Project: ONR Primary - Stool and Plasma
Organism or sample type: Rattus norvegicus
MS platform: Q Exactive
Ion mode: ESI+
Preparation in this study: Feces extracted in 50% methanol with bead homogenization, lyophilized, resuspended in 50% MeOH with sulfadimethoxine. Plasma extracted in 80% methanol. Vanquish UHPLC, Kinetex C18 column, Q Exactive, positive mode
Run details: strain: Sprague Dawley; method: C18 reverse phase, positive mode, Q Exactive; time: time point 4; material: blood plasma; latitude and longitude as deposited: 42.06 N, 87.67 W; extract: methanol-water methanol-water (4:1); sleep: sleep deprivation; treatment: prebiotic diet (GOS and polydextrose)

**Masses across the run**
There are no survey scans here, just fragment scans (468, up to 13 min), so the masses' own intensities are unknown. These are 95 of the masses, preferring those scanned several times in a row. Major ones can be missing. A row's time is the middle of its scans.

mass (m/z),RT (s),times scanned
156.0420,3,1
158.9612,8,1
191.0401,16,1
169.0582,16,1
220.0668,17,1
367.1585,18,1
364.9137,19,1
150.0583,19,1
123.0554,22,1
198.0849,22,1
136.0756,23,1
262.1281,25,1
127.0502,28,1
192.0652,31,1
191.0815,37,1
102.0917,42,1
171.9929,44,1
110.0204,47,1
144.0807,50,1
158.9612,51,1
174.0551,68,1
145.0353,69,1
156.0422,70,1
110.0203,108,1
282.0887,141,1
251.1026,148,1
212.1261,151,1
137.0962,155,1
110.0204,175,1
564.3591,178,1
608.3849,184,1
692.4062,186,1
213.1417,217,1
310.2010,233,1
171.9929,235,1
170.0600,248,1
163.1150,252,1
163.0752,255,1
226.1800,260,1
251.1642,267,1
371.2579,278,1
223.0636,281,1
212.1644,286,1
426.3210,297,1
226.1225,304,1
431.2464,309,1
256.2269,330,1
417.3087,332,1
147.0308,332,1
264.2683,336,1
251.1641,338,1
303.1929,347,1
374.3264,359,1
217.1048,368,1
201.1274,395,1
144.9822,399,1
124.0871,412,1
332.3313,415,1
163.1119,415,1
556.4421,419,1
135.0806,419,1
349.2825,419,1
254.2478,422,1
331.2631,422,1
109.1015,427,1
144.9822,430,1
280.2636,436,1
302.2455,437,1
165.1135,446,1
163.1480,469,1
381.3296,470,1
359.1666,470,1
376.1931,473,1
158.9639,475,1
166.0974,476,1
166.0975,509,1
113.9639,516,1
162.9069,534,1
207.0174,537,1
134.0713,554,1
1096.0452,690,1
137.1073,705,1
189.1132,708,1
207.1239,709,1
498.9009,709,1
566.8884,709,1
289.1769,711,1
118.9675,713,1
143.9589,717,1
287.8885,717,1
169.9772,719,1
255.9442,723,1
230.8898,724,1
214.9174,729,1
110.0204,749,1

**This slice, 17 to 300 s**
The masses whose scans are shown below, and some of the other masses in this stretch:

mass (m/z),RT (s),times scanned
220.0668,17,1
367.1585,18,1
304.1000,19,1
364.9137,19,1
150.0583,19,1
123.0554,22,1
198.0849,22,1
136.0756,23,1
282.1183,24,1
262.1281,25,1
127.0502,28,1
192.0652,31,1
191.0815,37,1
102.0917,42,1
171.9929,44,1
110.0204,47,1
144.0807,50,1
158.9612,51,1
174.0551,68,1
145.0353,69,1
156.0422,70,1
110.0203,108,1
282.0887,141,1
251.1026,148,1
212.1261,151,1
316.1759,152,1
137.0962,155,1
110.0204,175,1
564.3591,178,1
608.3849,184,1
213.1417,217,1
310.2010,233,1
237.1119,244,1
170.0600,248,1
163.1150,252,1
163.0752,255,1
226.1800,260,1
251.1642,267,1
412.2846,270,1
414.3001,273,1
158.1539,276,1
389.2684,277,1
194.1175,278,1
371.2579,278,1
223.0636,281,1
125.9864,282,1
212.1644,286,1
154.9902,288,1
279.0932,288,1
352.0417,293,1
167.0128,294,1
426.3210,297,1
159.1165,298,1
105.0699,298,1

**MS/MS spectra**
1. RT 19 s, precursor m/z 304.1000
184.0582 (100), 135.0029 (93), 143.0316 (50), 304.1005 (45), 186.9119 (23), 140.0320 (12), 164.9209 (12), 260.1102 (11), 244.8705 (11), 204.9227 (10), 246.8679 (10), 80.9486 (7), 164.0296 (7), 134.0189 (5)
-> Neutral losses: CO2 to 260.1102. Ion formula probably C10H19NNaO8+. This ion alone may not settle the call.

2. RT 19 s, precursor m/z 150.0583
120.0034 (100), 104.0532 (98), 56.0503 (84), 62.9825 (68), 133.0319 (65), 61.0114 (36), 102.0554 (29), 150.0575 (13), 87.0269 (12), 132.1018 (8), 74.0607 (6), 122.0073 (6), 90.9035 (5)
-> Neutral losses: NH3 to 133.0319, CH2O2 to 104.0532, CH4S to 102.0554. Peaks explained: 133.0319 C5H9O2S+, 104.0532 C4H10NS+, 56.0503 C3H6N+. [M+H]+ of C5H11NO2S, probably Methionine, CSCCC(N)C(=O)O. Class: Carboxylic acids and derivatives.
Possible structures for C5H11NO2S [M+H]+ (probability):
  0.88 Methionine, CSCCC(N)C(=O)O
  0.12 none of these

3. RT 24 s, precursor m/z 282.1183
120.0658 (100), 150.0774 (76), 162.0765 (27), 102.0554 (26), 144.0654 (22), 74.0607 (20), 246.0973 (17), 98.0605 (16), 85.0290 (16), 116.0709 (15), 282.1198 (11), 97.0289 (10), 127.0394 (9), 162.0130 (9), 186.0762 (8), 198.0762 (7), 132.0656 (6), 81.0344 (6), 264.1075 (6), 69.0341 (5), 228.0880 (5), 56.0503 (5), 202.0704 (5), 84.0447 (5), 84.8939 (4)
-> Neutral losses: 2 H2O to 246.0973, C5H8O4 to 150.0774, C6H10O5 to 120.0658, C6H12O6 to 102.0554. Fragments with one fitting formula: 162.0765 C6H12NO4+, 150.0774 C6H8N5+, 144.0654 C6H10NO3+, 120.0658 C4H10NO3+, 102.0554 C4H8NO2+.

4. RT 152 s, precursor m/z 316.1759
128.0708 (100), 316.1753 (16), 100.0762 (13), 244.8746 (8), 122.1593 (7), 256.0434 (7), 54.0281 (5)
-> Ion formula C15H26NO6+; adduct and structure open. A better scan would help confirm this.

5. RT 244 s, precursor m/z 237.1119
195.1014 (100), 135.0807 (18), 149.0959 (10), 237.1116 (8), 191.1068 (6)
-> Fragments: 195.1014 C11H15O3+, 191.1068 C12H15O2+, 149.0959 C10H13O+, 135.0807 C9H11O+. Ion C13H17O4+, likely [M+H]+ of C13H16O4; structure open.

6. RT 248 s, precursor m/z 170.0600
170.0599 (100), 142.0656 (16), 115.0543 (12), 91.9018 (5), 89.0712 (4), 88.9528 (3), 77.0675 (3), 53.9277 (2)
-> Peaks explained: 142.0656 C10H8N+, 115.0543 C9H7+. Ion formula C11H8NO+; adduct and structure open.
Possible structures for C11H9NO2 [M+H-H2O]+ (probability):
  0.38 Indoleacrylic acid, O=C(O)C=Cc1c[nH]c2ccccc12
  0.09 3-amino-2-naphthoic acid, Nc1cc2ccccc2cc1C(=O)O
  0.53 none of these

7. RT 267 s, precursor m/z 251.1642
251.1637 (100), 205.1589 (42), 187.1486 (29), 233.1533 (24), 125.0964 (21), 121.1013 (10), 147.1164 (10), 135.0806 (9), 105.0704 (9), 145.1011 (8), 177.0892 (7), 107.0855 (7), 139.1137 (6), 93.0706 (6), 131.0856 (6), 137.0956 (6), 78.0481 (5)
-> Assigned product ions: 233.1533 C15H21O2+, 205.1589 C14H21O+, 187.1486 C14H19+, 147.1164 C11H15+, 125.0964 C8H13O+, 121.1013 C9H13+. Ion C15H23O3+, likely [M+H]+ of C15H22O3; structure open.

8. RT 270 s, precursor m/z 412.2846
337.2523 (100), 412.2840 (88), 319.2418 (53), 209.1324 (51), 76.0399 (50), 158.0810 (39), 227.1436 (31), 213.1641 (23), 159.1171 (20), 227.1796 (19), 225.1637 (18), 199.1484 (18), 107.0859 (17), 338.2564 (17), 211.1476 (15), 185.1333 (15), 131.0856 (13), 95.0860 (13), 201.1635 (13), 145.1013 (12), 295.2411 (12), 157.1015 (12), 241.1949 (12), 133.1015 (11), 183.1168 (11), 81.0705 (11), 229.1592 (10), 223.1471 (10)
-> Assigned product ions: 337.2523 C24H33O+, 319.2418 C24H31+, 227.1436 C16H19O+, 209.1324 C16H17+, 158.0810 C7H12NO3+, 76.0399 C2H6NO2+. Ion C26H38NO3+, likely [M+H-2H2O]+ of C26H41NO5; structure open. Class: Steroids and steroid derivatives.

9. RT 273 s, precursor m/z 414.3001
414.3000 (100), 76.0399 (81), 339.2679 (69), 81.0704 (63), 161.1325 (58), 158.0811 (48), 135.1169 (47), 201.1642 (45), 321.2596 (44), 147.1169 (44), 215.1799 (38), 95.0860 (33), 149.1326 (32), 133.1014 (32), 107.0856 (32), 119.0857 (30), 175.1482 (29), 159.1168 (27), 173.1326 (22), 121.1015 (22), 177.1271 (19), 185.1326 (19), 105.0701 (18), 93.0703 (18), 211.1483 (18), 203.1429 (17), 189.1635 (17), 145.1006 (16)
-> Assigned ions: 339.2679 C24H35O+, 161.1325 C12H17+, 158.0811 C7H12NO3+, 135.1169 C10H15+, 81.0704 C6H9+, 76.0399 C2H6NO2+. Glycoursodeoxycholic acid, C26H43NO5, [M+H-2H2O]+, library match (level 2). SMILES C1CC(C(C)CCC(O)=NCC(=O)O)C2(C)CCC3C(C(O)CC4CC(O)CCC43C)C12 The spectrum does not separate it from glycodeoxycholic acid (CC(CCC(=O)NCC(=O)O)C1CCC2C3CCC4CC(O)CCC4(C)C3CC(O)C12C).

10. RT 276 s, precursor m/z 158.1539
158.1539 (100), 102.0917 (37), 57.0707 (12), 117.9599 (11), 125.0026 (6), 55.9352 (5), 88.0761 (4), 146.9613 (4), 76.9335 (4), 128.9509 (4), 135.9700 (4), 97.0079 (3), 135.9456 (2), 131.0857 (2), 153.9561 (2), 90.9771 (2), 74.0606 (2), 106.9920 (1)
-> Neutral losses: C4H8 to 102.0917. Assigned ions: 102.0917 C5H12NO+, 88.0761 C4H10NO+, 74.0606 C3H8NO+, 57.0707 C4H9+. Ion C9H20NO+, likely [M+H]+ of C9H19NO; structure open.

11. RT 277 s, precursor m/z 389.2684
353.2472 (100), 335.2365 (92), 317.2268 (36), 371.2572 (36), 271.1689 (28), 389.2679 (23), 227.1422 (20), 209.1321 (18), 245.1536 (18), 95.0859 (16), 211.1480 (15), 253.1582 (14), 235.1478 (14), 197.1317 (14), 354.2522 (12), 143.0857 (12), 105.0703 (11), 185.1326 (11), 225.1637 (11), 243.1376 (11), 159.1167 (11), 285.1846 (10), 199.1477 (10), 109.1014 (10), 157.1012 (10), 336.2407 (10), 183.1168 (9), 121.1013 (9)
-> Neutral losses: 2 H2O to 353.2472, 3 H2O to 335.2365. Fragments: 353.2472 C24H33O2+, 335.2365 C24H31O+, 317.2268 C24H29+, 271.1689 C18H23O2+, 245.1536 C16H21O2+, 209.1321 C16H17+. [M+H-H2O]+ of C24H38O5, probably 7-Ketodeoxycholic acid, CC(CCC(=O)O)C1CCC2C3C(=O)CC4CC(O)CCC4(C)C3CC(O)C12C.
Possible structures (probability):
  0.74 7-Ketodeoxycholic acid, CC(CCC(=O)O)C1CCC2C3C(=O)CC4CC(O)CCC4(C)C3CC(O)C12C as [M+H-H2O]+
  0.04 9(11),(5beta)-Cholenic acid-3alpha-ol-12-one, CC(CCC(=O)O)C1CCC2C3CCC4CC(O)CCC4(C)C3=CC(=O)C12C as [M+H]+
  0.22 none of these

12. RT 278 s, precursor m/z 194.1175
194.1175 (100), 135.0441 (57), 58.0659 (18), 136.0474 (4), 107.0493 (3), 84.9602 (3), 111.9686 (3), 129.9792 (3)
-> Neutral losses: C3H9N to 135.0441. Assigned ions: 135.0441 C8H7O2+, 107.0493 C7H7O+, 58.0659 C3H8N+. Tentatively (4-carboxyphenyl)methyl-trimethylazanium, C[N+](C)(C)Cc1ccc(C(=O)O)cc1 (C11H16NO2, [M]+).
Possible structures for C11H16NO2 [M]+ (probability):
  0.58 (4-carboxyphenyl)methyl-trimethylazanium, C[N+](C)(C)Cc1ccc(C(=O)O)cc1
  0.06 (3-carboxyphenyl)methyl-trimethylazanium, C[N+](C)(C)Cc1cccc(C(=O)O)c1
  0.36 none of these

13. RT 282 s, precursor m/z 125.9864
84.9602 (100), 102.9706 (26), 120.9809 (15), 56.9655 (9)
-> Reads as calcium adduct ion (CaC3H4NO2+).

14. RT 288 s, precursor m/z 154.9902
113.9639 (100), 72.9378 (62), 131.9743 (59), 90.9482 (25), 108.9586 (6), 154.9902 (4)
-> Likely inorganic or metal-containing ion.

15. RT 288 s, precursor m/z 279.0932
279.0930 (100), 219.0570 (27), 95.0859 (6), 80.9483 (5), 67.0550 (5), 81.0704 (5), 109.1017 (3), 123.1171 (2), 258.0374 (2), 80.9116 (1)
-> Ion formula C18H16OP+; adduct and structure open.

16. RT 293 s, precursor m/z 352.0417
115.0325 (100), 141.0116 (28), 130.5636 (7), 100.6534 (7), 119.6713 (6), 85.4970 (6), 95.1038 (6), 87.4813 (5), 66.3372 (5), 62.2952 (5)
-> Fragments: 141.0116 C5H5N2OS+, 115.0325 C4H7N2S+. Tentatively Meloxicam, Cc1cnc(NC(=O)C2=C(O)c3ccccc3S(=O)(=O)N2C)s1 (C14H13N3O4S2, [M+H]+). Class: Benzothiazines.
Possible structures for C14H13N3O4S2 [M+H]+ (probability):
  0.75 Meloxicam, Cc1cnc(NC(=O)C2=C(O)c3ccccc3S(=O)(=O)N2C)s1
  0.25 none of these

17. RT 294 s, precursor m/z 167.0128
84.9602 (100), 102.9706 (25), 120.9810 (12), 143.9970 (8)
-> Likely inorganic or metal-containing ion.

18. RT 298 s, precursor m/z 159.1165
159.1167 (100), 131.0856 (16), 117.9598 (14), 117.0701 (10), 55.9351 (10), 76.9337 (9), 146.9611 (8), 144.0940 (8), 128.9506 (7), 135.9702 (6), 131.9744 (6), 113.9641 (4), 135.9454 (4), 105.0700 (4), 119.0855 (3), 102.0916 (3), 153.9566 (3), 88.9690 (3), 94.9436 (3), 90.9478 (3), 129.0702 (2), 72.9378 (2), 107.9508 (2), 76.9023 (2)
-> Neutral losses: C2H4 to 131.0856, C3H6 to 117.0701. Ion formula C12H15+; adduct and structure open. A better scan would help confirm this.

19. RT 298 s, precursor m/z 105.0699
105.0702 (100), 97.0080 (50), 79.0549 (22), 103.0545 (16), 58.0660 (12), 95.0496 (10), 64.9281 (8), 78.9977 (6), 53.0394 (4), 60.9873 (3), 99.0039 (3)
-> Peaks explained: 79.0549 C6H7+, 53.0394 C4H5+. Ion formula C8H9+; adduct and structure open.

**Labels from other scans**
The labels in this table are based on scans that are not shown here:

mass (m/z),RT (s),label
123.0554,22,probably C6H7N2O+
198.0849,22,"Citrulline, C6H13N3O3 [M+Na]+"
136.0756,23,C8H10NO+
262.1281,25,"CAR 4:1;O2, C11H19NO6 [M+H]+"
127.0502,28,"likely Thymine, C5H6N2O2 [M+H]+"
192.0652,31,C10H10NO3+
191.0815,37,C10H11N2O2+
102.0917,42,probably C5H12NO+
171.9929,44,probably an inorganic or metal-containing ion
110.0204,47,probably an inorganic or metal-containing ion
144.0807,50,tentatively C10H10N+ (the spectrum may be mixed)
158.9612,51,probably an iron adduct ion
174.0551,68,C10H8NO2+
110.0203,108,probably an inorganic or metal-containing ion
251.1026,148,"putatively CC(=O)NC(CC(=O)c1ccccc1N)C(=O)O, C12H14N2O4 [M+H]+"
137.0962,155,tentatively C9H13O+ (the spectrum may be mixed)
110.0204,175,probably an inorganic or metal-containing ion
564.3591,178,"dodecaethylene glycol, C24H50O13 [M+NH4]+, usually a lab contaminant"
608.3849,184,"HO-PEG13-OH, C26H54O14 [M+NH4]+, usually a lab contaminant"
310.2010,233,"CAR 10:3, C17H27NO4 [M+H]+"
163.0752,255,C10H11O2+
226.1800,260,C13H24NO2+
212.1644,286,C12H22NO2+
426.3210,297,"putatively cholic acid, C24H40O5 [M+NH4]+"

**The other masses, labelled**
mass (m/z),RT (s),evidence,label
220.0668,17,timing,probably [M+2Na-H]+ of the molecule that gives 198.0849 (Citrulline)
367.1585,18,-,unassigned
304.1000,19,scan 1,tentatively C10H19NNaO8+
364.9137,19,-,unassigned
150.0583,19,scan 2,"likely Methionine, C5H11NO2S [M+H]+"
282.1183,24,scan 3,unassigned
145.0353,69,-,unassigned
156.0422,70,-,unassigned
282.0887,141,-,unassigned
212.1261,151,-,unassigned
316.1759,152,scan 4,probably C15H26NO6+
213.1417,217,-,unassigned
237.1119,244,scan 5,probably C13H16O4 [M+H]+
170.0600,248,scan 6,C11H8NO+
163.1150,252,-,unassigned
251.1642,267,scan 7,probably C15H22O3 [M+H]+
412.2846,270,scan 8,probably C26H41NO5 [M+H-2H2O]+
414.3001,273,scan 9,"putatively Glycoursodeoxycholic acid or an isomer, C26H43NO5 [M+H-2H2O]+"
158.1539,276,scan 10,probably C9H19NO [M+H]+
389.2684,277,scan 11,"likely 7-Ketodeoxycholic acid, C24H38O5 [M+H-H2O]+"
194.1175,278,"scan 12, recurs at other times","tentatively (4-carboxyphenyl)methyl-trimethylazanium, C11H16NO2 [M]+, usually a lab contaminant (perhaps background, or a peak's tail)"
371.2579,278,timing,probably [M+H-2H2O]+ of the molecule that gives 389.2684 (likely 7-Ketodeoxycholic acid)
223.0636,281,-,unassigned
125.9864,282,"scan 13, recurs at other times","probably a calcium adduct ion (perhaps background, or a peak's tail)"
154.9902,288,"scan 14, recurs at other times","probably an inorganic or metal-containing ion (perhaps background, or a peak's tail)"
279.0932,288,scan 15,probably C18H16OP+
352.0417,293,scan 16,"tentatively Meloxicam, C14H13N3O4S2 [M+H]+"
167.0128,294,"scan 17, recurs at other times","probably an inorganic or metal-containing ion (perhaps background, or a peak's tail)"
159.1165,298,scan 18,probably C12H15+
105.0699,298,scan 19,probably C8H9+

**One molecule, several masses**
- At 22 s, 2 masses probably come from one molecule, Citrulline (C6H13N3O3): 198.0849 [M+Na]+ and 220.0668 [M+2Na-H]+.
- At 277 s, 2 masses probably come from one molecule, likely 7-Ketodeoxycholic acid (C24H38O5): 389.2684 [M+H-H2O]+ and 371.2579 [M+H-2H2O]+.